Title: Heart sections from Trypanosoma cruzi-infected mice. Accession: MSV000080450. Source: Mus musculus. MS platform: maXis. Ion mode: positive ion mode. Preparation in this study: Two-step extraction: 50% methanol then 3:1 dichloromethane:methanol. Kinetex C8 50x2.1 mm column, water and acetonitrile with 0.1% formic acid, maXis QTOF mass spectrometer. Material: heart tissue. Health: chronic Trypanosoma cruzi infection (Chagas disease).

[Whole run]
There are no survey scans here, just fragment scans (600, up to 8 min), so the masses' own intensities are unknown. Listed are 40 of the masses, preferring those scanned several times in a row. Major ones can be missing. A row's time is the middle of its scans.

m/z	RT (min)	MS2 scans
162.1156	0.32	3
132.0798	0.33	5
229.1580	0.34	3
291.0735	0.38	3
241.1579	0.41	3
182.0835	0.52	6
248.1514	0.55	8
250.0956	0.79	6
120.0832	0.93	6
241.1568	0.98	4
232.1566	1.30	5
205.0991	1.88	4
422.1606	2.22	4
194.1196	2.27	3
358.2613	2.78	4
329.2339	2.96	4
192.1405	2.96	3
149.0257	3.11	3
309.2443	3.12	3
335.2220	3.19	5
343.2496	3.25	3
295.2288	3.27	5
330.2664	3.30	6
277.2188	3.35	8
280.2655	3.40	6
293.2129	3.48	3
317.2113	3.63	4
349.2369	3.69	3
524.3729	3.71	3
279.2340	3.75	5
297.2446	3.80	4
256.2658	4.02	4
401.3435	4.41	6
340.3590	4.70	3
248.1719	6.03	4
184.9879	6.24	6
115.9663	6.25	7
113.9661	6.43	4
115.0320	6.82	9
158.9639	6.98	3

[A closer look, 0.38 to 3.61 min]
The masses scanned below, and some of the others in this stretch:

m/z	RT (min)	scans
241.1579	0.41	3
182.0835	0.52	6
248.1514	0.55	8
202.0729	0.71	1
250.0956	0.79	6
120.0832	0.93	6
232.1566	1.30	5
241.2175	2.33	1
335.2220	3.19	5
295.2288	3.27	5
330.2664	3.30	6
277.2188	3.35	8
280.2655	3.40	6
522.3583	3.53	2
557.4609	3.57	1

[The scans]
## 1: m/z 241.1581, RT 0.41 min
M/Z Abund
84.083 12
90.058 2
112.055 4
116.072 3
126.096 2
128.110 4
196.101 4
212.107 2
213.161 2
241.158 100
Mass differences fit C2H7N to 196.101. Small ions: 116.072 C5H10NO2+. No formula scored well. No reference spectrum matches.

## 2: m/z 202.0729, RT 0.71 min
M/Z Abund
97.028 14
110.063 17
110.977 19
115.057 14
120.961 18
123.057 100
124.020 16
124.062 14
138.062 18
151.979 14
No formula scored well. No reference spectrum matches.

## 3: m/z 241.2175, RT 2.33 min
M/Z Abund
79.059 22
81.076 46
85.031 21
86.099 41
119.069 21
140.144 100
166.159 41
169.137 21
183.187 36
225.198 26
No formula scored well. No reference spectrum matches.

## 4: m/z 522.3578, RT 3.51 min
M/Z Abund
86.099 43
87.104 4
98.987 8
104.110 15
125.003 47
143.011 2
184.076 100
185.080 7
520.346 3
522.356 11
Ion formula C26H53NO7P+; adduct and structure open. Likely class: Glycerophospholipids. This scan alone may not settle the call.
Annotated peaks:
- 184.076 C12H10NO+
- 522.356 C26H53NO7P+ precursor

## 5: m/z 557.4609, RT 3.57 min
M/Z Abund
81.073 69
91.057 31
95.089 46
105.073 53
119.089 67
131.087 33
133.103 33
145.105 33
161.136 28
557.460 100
Ion formula probably C36H61O4+. Another ion of the same compound would help confirm this. Much of the strong signal is not assigned to this ion.

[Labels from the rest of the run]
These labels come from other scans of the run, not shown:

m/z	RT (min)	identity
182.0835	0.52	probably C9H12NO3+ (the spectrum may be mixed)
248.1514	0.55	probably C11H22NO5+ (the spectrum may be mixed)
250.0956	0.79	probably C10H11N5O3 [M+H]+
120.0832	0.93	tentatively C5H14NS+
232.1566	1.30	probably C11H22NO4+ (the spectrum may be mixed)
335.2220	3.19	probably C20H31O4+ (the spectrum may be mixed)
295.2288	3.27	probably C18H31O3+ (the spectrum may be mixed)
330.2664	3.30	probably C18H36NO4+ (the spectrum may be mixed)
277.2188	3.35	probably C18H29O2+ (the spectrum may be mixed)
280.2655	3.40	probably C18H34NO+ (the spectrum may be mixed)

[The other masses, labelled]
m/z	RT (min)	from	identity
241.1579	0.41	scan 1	unknown
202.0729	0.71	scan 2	unknown
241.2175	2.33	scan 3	unknown
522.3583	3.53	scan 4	probably C26H53NO7P+
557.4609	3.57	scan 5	tentatively C36H61O4+ (the spectrum may be mixed)